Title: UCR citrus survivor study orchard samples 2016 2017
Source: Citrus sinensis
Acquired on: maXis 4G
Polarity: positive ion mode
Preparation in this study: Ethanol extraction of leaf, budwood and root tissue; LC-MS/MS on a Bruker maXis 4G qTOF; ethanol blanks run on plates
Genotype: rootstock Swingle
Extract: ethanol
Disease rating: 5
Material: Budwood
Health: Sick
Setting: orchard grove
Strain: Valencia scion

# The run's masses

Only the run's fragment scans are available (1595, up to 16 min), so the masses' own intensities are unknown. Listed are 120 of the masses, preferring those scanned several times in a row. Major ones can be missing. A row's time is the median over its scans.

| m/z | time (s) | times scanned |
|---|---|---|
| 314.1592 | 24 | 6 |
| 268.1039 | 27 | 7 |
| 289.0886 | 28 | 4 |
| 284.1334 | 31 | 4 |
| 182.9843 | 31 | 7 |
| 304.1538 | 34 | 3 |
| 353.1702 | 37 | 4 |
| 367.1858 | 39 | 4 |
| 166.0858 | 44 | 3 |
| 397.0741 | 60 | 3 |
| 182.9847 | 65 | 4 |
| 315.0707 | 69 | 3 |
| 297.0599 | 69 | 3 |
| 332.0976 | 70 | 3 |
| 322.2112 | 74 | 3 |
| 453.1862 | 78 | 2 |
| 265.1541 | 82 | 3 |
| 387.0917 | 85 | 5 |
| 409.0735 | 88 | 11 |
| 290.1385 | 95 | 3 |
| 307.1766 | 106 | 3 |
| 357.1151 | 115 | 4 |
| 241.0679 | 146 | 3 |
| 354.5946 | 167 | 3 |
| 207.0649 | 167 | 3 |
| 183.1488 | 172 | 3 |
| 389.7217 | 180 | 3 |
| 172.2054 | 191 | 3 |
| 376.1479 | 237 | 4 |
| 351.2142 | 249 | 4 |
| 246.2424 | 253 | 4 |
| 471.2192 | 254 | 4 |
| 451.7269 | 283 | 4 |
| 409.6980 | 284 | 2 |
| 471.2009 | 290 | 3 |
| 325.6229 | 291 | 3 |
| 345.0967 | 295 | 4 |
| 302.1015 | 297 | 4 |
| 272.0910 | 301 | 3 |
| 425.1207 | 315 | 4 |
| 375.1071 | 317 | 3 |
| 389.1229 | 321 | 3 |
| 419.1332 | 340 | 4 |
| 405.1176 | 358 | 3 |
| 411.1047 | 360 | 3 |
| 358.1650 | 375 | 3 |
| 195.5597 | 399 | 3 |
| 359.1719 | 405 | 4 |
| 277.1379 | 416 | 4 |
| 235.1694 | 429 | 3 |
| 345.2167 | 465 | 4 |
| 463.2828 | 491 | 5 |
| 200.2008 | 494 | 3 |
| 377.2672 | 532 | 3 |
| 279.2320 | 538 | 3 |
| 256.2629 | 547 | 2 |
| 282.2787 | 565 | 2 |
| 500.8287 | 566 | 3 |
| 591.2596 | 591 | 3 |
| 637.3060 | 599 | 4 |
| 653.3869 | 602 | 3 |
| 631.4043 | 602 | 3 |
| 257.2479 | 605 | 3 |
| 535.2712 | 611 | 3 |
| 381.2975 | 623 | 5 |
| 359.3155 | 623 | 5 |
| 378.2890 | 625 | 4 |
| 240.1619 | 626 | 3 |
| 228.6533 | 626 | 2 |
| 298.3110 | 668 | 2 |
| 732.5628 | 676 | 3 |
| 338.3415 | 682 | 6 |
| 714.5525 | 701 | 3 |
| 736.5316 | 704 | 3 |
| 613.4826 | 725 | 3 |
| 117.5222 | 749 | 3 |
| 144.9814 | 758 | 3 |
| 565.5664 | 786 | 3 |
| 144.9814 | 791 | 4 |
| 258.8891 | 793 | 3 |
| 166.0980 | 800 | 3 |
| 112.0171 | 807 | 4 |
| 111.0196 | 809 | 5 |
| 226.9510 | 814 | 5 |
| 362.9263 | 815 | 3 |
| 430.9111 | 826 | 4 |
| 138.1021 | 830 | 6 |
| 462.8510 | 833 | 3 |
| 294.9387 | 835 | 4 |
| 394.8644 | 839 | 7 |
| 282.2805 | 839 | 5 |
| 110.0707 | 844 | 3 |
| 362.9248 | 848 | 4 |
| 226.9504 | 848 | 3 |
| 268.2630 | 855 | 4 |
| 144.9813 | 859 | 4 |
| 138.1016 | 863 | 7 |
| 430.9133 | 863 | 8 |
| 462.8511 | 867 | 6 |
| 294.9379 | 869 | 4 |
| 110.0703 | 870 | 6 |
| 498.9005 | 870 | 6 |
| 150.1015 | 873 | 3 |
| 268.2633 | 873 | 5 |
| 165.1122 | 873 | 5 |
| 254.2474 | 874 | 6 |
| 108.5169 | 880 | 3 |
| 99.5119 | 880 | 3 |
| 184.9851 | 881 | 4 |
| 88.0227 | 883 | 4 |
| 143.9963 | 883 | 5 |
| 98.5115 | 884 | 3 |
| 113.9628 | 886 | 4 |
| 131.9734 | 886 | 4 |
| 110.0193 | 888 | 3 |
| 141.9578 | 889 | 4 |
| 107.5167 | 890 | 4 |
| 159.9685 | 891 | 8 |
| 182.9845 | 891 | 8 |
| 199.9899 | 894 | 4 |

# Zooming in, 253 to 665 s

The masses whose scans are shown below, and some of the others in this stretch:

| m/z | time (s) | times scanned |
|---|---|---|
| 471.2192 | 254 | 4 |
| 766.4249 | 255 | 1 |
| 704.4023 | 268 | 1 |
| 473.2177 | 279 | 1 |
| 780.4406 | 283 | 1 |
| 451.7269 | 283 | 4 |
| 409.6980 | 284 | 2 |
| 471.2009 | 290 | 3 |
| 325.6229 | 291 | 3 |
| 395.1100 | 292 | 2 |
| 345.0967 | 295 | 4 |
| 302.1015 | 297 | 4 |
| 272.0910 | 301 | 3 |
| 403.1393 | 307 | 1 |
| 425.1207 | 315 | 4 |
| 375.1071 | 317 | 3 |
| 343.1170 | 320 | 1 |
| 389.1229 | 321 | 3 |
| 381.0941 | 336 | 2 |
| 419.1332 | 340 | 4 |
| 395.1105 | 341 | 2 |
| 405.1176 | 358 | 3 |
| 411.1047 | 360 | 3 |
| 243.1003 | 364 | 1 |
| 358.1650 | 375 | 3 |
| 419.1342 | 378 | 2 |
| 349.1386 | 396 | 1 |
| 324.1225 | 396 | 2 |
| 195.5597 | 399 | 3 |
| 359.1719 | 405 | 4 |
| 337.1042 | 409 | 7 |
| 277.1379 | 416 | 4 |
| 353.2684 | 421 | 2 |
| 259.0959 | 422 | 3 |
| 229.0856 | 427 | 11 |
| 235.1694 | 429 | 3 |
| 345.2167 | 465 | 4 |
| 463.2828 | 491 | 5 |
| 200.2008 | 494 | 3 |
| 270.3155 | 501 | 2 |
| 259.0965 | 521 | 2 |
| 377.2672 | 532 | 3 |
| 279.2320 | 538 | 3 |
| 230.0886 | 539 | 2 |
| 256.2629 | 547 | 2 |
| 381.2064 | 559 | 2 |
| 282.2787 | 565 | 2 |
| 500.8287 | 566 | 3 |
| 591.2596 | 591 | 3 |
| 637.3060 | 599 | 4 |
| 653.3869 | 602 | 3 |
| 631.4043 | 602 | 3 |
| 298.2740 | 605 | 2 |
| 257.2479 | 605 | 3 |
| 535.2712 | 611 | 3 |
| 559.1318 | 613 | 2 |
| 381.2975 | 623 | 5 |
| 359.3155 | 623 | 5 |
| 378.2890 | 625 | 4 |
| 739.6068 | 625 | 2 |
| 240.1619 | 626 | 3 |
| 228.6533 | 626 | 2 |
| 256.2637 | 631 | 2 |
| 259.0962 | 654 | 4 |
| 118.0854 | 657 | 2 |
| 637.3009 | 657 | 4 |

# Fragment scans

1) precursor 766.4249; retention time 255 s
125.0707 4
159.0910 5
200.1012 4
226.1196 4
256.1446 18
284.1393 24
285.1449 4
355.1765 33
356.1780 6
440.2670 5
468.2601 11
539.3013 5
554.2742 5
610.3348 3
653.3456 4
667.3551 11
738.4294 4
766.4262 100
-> Ion C38H56N9O8+, likely [M+H]+ of C38H55N9O8; structure open. Confidence 0.96. Class: Carboxylic acids and derivatives.
Peaks:
- 125.0707: C6H9N2O+
- 159.0910: C10H11N2+
- 256.1446: C15H18N3O+
- 284.1393: C16H18N3O2+
- 653.3456: C37H45N6O5+
- 667.3551: C33H47N8O7+ (loss of C5H9NO)
- 738.4294: C37H56N9O7+ (loss of CO)
- 766.4262: precursor

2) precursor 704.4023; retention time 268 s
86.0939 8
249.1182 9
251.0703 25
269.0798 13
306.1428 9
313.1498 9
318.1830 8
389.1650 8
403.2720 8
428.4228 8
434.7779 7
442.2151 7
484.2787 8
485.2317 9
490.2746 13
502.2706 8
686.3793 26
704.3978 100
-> Best ion formula, uncertain: C34H54N7O9+. This scan alone may not settle the call. Confidence 0.72.
Peaks:
- 249.1182: C8H17N4O5+
- 251.0703: C16H11O3+
- 389.1650: C15H25N4O8+
- 704.3978: precursor

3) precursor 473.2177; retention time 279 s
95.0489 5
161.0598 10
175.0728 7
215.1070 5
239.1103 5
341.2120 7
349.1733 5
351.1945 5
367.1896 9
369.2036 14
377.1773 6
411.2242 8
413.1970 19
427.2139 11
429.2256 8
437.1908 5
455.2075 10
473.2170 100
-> The ion is C26H33O8+. Confidence 0.90.
Peaks:
- 95.0489: C6H7O+
- 161.0598: C10H9O2+
- 215.1070: C14H15O2+
- 239.1103: C9H19O7+
- 341.2120: C22H29O3+
- 351.1945: C23H27O3+
- 367.1896: C23H27O4+
- 369.2036: C23H29O4+
- 377.1773: C24H25O4+
- 413.1970: C24H29O6+ (loss of C2H4O2)
- 427.2139: C25H31O6+ (loss of CH2O2)
- 429.2256: C25H33O6+ (loss of CO2)
- 455.2075: C26H31O7+ (loss of H2O)
- 473.2170: precursor

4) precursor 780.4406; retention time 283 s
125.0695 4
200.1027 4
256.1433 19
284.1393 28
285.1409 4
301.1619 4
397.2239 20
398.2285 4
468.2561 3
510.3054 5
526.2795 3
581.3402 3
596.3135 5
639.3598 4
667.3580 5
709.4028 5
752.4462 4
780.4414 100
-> Ion C39H58N9O8+, likely [M+H]+ of C39H57N9O8; structure open. Confidence 0.96. Class: Carboxylic acids and derivatives.
Peaks:
- 200.1027: C8H14N3O3+
- 256.1433: C15H18N3O+
- 284.1393: C16H18N3O2+
- 709.4028: C36H53N8O7+ (loss of C3H5NO)
- 752.4462: C38H58N9O7+ (loss of CO)
- 780.4414: precursor

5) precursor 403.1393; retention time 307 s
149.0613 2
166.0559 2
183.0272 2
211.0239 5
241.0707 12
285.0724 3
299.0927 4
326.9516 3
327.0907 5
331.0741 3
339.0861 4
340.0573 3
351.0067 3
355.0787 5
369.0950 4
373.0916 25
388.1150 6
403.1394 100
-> Ion C21H23O8+, likely [M+H]+ of C21H22O8; structure open. Confidence 0.91. Class: Flavonoids.
Possible structures for C21H22O8 [M+H]+ (probability):
- COc1ccc(OC)c(-c2cc(=O)c3c(OC)c(OC)c(OC)c(OC)c3o2)c1, p=0.24
- Nobiletin, COc1ccc(-c2cc(=O)c3c(OC)c(OC)c(OC)c(OC)c3o2)cc1OC, p=0.09
- 2-(2,4-dimethoxyphenyl)-5,6,7,8-tetramethoxychromen-4-one, COc1ccc(-c2cc(=O)c3c(OC)c(OC)c(OC)c(OC)c3o2)c(OC)c1, p=0.04
- something else, p=0.63
Peaks:
- 183.0272: C8H7O5+
- 211.0239: C9H7O6+
- 241.0707: C11H13O6+
- 299.0927: C17H15O5+
- 339.0861: C19H15O6+
- 355.0787: C19H15O7+
- 369.0950: C20H17O7+
- 373.0916: C19H17O8+ (loss of C2H6)
- 403.1394: precursor

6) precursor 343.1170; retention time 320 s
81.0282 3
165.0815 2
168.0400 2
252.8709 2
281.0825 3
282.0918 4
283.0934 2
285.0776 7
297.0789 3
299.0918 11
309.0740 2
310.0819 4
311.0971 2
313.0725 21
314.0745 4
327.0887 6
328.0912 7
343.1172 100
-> Scutellarein tetramethyl ether, COc1ccc(-c2cc(=O)c3c(OC)c(OC)c(OC)cc3o2)cc1 or a close isomer (C19H18O6, [M+H]+). Confidence 0.94. Class: Flavonoids.
Possible structures for C19H18O6 [M+H]+ (probability):
- Scutellarein tetramethyl ether, COc1ccc(-c2cc(=O)c3c(OC)c(OC)c(OC)cc3o2)cc1, p=0.48
- something else, p=0.52
Peaks:
- 281.0825: C17H13O4+ (loss of C2H6O2)
- 285.0776: C16H13O5+ (loss of C3H6O)
- 299.0918: C17H15O5+ (loss of C2H4O)
- 309.0740: C18H13O5+
- 313.0725: C17H13O6+ (loss of C2H6)
- 327.0887: C18H15O6+ (loss of CH4)
- 343.1172: precursor

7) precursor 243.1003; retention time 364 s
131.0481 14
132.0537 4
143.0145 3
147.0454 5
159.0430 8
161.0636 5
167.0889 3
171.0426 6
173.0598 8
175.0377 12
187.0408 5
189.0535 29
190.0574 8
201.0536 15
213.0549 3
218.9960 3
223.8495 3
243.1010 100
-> The ion is C15H15O3+. Confidence 1.00. Class: Coumarins and derivatives.
Peaks:
- 131.0481: C9H7O+
- 159.0430: C10H7O2+ (loss of C5H8O)
- 171.0426: C11H7O2+ (loss of C4H8O)
- 173.0598: C11H9O2+ (loss of C4H6O)
- 175.0377: C10H7O3+ (loss of C5H8)
- 189.0535: C11H9O3+ (loss of C4H6)
- 201.0536: C12H9O3+ (loss of C3H6)
- 213.0549: C13H9O3+ (loss of C2H6)
- 243.1010: precursor

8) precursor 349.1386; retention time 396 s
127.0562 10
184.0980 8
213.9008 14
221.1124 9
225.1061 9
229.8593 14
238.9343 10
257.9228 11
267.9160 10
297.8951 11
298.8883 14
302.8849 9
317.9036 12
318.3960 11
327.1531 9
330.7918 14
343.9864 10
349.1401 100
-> Best ion formula, uncertain: C20H22NaO4+. This ion alone may not settle the call. Much of the strong signal is not assigned to this ion.

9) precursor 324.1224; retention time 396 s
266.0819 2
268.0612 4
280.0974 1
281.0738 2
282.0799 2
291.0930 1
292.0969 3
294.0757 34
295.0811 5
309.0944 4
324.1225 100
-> The ion is C19H18NO4+. Confidence 1.00. Class: Quinolines and derivatives.
Peaks:
- 266.0819: C16H12NO3+ (loss of C3H6O)
- 268.0612: C15H10NO4+ (loss of C4H8)
- 280.0974: C17H14NO3+ (loss of C2H4O)
- 292.0969: C18H14NO3+ (loss of CH4O)
- 294.0757: C17H12NO4+ (loss of C2H6)
- 324.1225: precursor

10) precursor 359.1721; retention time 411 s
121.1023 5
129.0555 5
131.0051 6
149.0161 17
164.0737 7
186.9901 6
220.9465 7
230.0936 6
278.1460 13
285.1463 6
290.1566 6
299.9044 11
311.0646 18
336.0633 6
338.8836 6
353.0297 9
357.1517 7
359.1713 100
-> Low-mass fragments fit 121.1023 C9H13+.

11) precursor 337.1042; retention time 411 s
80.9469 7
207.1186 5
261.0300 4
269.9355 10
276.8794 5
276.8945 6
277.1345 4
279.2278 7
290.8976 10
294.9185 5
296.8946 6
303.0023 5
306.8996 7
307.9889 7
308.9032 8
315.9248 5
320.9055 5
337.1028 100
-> Best ion formula, uncertain: C18H18NaO5+. This ion alone may not settle the call.

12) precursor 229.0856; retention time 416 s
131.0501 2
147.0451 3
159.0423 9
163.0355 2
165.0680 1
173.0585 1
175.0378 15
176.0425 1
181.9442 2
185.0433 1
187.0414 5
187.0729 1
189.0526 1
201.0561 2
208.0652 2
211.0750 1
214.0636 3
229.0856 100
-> Ion C14H13O3+, likely [M+H]+ of C14H12O3; structure open. This scan alone may not settle the call. Confidence 0.91.
Possible structures for C14H12O3 [M+H]+ (probability):
- Seselin, CC1(C)C=Cc2c(ccc3ccc(=O)oc23)O1, p=0.17
- Xanthyletin, CC1(C)C=Cc2cc3ccc(=O)oc3cc2O1, p=0.10
- something else, p=0.73
Peaks:
- 131.0501: C9H7O+ (loss of C5H6O2)
- 147.0451: C9H7O2+ (loss of C5H6O)
- 173.0585: C11H9O2+ (loss of C3H4O)
- 175.0378: C10H7O3+ (loss of C4H6)
- 201.0561: C12H9O3+ (loss of C2H4)
- 211.0750: C14H11O2+ (loss of H2O)
- 229.0856: precursor

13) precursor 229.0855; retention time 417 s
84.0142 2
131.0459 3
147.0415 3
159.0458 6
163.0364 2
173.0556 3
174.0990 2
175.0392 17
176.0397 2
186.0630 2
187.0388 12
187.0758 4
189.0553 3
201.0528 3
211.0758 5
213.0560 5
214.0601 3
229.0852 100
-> Ion C14H13O3+, likely [M+H]+ of C14H12O3; structure open. Confidence 0.80. Class: Coumarins and derivatives. This scan alone may not settle the call.
Possible structures for C14H12O3 [M+H]+ (probability):
- Seselin, CC1(C)C=Cc2c(ccc3ccc(=O)oc23)O1, p=0.08
- angenomalin, C=C(C)C1Cc2c(ccc3ccc(=O)oc23)O1, p=0.07
- something else, p=0.85
Peaks:
- 175.0392: C10H7O3+ (loss of C4H6)
- 187.0388: C11H7O3+ (loss of C3H6)
- 187.0758: C12H11O2+ (loss of C2H2O)
- 189.0553: C11H9O3+ (loss of C3H4)
- 201.0528: C12H9O3+ (loss of C2H4)
- 211.0758: C14H11O2+ (loss of H2O)
- 213.0560: C13H9O3+ (loss of CH4)
- 229.0852: precursor

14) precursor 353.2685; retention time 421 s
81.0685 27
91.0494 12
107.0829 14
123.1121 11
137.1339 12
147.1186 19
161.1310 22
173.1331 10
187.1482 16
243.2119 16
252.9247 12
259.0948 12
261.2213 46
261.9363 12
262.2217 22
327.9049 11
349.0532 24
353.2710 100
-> Best ion formula, uncertain: C21H37O4+.

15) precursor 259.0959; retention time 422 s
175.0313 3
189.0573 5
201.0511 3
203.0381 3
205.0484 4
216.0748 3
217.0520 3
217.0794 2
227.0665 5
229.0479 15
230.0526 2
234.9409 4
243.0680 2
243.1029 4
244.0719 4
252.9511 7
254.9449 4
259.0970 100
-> Ion C15H15O4+, likely [M+H]+ of C15H14O4; structure open.

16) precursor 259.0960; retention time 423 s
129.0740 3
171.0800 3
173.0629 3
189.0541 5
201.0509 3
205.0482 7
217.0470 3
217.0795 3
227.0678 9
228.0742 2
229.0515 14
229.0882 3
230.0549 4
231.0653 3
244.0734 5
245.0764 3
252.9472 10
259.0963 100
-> The ion is C15H15O4+. This scan alone may not settle the call.

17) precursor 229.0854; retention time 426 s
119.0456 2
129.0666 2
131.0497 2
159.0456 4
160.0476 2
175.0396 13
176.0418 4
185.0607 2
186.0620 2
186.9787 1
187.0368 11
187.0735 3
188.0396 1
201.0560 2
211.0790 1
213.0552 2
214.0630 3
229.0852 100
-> The ion is C14H13O3+. This scan alone may not settle the call.

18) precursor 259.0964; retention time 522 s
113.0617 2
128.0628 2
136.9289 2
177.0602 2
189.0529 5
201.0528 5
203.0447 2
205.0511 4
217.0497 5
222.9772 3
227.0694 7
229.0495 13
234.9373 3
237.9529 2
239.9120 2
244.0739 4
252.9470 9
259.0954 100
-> The ion is C15H15O4+. Confidence 0.99. Class: Coumarins and derivatives.
Possible structures for C15H14O4 [M+H]+ (probability):
- 5-Methoxyseselin, COc1cc2c(c3oc(=O)ccc13)C=CC(C)(C)O2, p=0.10
- 3-methoxy-8,8-dimethylpyrano[2,3-f]chromen-2-one, COc1cc2ccc3c(c2oc1=O)C=CC(C)(C)O3, p=0.06
- Alloxanthoxyletin, COc1cc2oc(=O)ccc2c2c1C=CC(C)(C)O2, p=0.05
- something else, p=0.79
Peaks:
- 189.0529: C11H9O3+ (loss of C4H6O)
- 201.0528: C12H9O3+ (loss of C3H6O)
- 205.0511: C11H9O4+ (loss of C4H6)
- 217.0497: C12H9O4+ (loss of C3H6)
- 227.0694: C14H11O3+ (loss of CH4O)
- 229.0495: C13H9O4+ (loss of C2H6)
- 259.0954: precursor

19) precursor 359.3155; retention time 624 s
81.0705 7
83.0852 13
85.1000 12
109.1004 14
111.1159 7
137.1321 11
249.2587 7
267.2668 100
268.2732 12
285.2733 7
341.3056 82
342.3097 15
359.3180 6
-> The ion is C21H43O4+. Confidence 1.00. Class: Glycerolipids.
Peaks:
- 81.0705: C6H9+
- 83.0852: C6H11+
- 85.1000: C6H13+
- 109.1004: C8H13+
- 111.1159: C8H15+
- 137.1321: C10H17+
- 249.2587: C18H33+
- 267.2668: C18H35O+ (loss of C3H8O3)
- 341.3056: C21H41O3+ (loss of H2O)
- 359.3180: precursor

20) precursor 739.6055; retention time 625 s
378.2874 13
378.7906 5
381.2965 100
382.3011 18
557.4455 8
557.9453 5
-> The ion is C42H84NaO8+. Confidence 0.97.

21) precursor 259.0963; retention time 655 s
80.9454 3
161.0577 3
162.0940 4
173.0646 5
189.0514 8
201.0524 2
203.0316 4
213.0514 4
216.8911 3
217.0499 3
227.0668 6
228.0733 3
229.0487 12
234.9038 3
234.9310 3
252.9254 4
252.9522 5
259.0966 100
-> The ion is C15H15O4+.

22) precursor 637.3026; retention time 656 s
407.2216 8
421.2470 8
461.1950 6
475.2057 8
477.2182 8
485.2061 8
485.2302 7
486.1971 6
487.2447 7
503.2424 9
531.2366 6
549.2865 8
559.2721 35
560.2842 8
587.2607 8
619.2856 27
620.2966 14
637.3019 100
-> Best ion formula, uncertain: C37H41N4O6+. Confidence 0.60. Class: Tetrapyrroles and derivatives.
Peaks:
- 531.2366: C33H31N4O3+
- 549.2865: C34H37N4O3+ (loss of C3H4O3)
- 559.2721: C35H35N4O3+ (loss of C2H6O3)
- 587.2607: C36H35N4O4+
- 619.2856: C37H39N4O5+ (loss of H2O)
- 637.3019: precursor

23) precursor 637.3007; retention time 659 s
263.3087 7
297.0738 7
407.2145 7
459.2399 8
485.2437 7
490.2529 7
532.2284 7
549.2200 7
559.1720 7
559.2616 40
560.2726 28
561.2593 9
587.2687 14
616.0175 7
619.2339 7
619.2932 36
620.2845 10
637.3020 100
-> Best ion formula, uncertain: C37H41N4O6+. This scan alone may not settle the call. Confidence 0.79.
Peaks:
- 297.0738: C17H13O5+
- 559.2616: C36H35N2O4+ (loss of CH6N2O2)
- 560.2726: C32H38N3O6+ (loss of C5H3N)
- 587.2687: C36H35N4O4+
- 619.2932: C37H39N4O5+ (loss of H2O)
- 637.3020: precursor

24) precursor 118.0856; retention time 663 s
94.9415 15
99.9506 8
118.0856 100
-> The ion is C5H12NO2+. This scan alone may not settle the call.

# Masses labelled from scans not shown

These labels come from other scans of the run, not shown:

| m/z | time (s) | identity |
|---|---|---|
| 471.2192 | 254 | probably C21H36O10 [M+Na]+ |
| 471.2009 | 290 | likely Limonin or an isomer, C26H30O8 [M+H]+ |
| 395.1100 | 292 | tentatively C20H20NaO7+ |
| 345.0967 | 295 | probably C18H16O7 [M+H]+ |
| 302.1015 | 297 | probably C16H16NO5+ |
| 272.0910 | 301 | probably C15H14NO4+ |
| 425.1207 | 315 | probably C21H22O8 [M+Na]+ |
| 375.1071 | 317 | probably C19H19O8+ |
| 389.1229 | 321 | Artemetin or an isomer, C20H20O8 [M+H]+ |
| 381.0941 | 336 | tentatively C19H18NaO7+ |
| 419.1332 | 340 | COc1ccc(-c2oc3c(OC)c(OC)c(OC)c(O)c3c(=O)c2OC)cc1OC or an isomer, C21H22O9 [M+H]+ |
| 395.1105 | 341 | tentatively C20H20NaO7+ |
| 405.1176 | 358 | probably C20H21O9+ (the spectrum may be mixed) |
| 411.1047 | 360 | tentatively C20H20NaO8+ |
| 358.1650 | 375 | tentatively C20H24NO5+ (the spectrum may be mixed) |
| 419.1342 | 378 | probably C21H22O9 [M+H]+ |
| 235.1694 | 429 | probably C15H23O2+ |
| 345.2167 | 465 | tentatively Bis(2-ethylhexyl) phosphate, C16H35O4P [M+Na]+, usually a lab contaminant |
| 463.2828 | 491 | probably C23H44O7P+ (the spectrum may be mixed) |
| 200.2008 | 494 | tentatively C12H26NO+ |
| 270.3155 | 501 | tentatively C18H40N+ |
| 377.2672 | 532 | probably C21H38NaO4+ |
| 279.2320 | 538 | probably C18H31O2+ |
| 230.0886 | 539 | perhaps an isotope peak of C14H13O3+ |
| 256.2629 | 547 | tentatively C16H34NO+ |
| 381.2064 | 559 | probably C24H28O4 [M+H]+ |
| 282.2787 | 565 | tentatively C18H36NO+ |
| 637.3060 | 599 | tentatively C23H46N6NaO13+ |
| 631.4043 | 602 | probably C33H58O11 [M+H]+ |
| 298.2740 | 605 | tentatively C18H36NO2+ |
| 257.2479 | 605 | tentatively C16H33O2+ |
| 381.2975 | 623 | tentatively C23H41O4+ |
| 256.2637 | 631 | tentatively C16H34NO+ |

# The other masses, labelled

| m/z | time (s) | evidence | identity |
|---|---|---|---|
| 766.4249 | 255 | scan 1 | probably C38H55N9O8 [M+H]+ |
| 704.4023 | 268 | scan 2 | tentatively C34H54N7O9+ |
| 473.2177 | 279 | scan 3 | C26H33O8+ |
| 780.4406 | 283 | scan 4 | probably C39H57N9O8 [M+H]+ |
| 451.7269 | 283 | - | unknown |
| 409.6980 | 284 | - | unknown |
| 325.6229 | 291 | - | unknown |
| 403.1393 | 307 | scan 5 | probably C21H22O8 [M+H]+ |
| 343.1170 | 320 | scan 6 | Scutellarein tetramethyl ether or an isomer, C19H18O6 [M+H]+ |
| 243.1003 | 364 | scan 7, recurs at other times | C15H15O3+ (perhaps background, or a peak's tail) |
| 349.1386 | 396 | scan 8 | tentatively C20H22NaO4+ (the spectrum may be mixed) |
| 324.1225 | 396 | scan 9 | C19H18NO4+ |
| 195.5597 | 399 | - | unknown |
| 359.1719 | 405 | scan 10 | unknown |
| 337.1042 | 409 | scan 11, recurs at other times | tentatively C18H18NaO5+ (perhaps background, or a peak's tail) |
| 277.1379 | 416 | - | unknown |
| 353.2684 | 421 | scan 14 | tentatively C21H37O4+ |
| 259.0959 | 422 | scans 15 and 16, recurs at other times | probably C15H14O4 [M+H]+ (perhaps background, or a peak's tail) |
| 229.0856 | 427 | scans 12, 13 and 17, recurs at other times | probably C14H12O3 [M+H]+ (perhaps background, or a peak's tail) |
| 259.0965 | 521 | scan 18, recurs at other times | C15H15O4+ (perhaps background, or a peak's tail) |
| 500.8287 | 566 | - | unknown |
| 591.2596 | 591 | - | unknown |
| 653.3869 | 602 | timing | probably [M+Na]+ of the molecule that gives 631.4043 (C33H58O11) |
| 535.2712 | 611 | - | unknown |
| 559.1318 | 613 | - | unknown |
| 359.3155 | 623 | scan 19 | C21H43O4+ |
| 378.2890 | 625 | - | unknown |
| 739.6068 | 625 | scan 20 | C42H84NaO8+ |
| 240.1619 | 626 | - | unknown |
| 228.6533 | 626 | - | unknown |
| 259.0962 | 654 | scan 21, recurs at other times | probably C15H15O4+ (perhaps background, or a peak's tail) |
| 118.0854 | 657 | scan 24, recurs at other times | probably C5H12NO2+ (perhaps background, or a peak's tail) |
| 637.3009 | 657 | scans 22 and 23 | tentatively C37H41N4O6+ |

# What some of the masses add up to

- At 602 s, 2 masses probably come from one molecule, C33H58O11: 631.4043 [M+H]+ and 653.3869 [M+Na]+.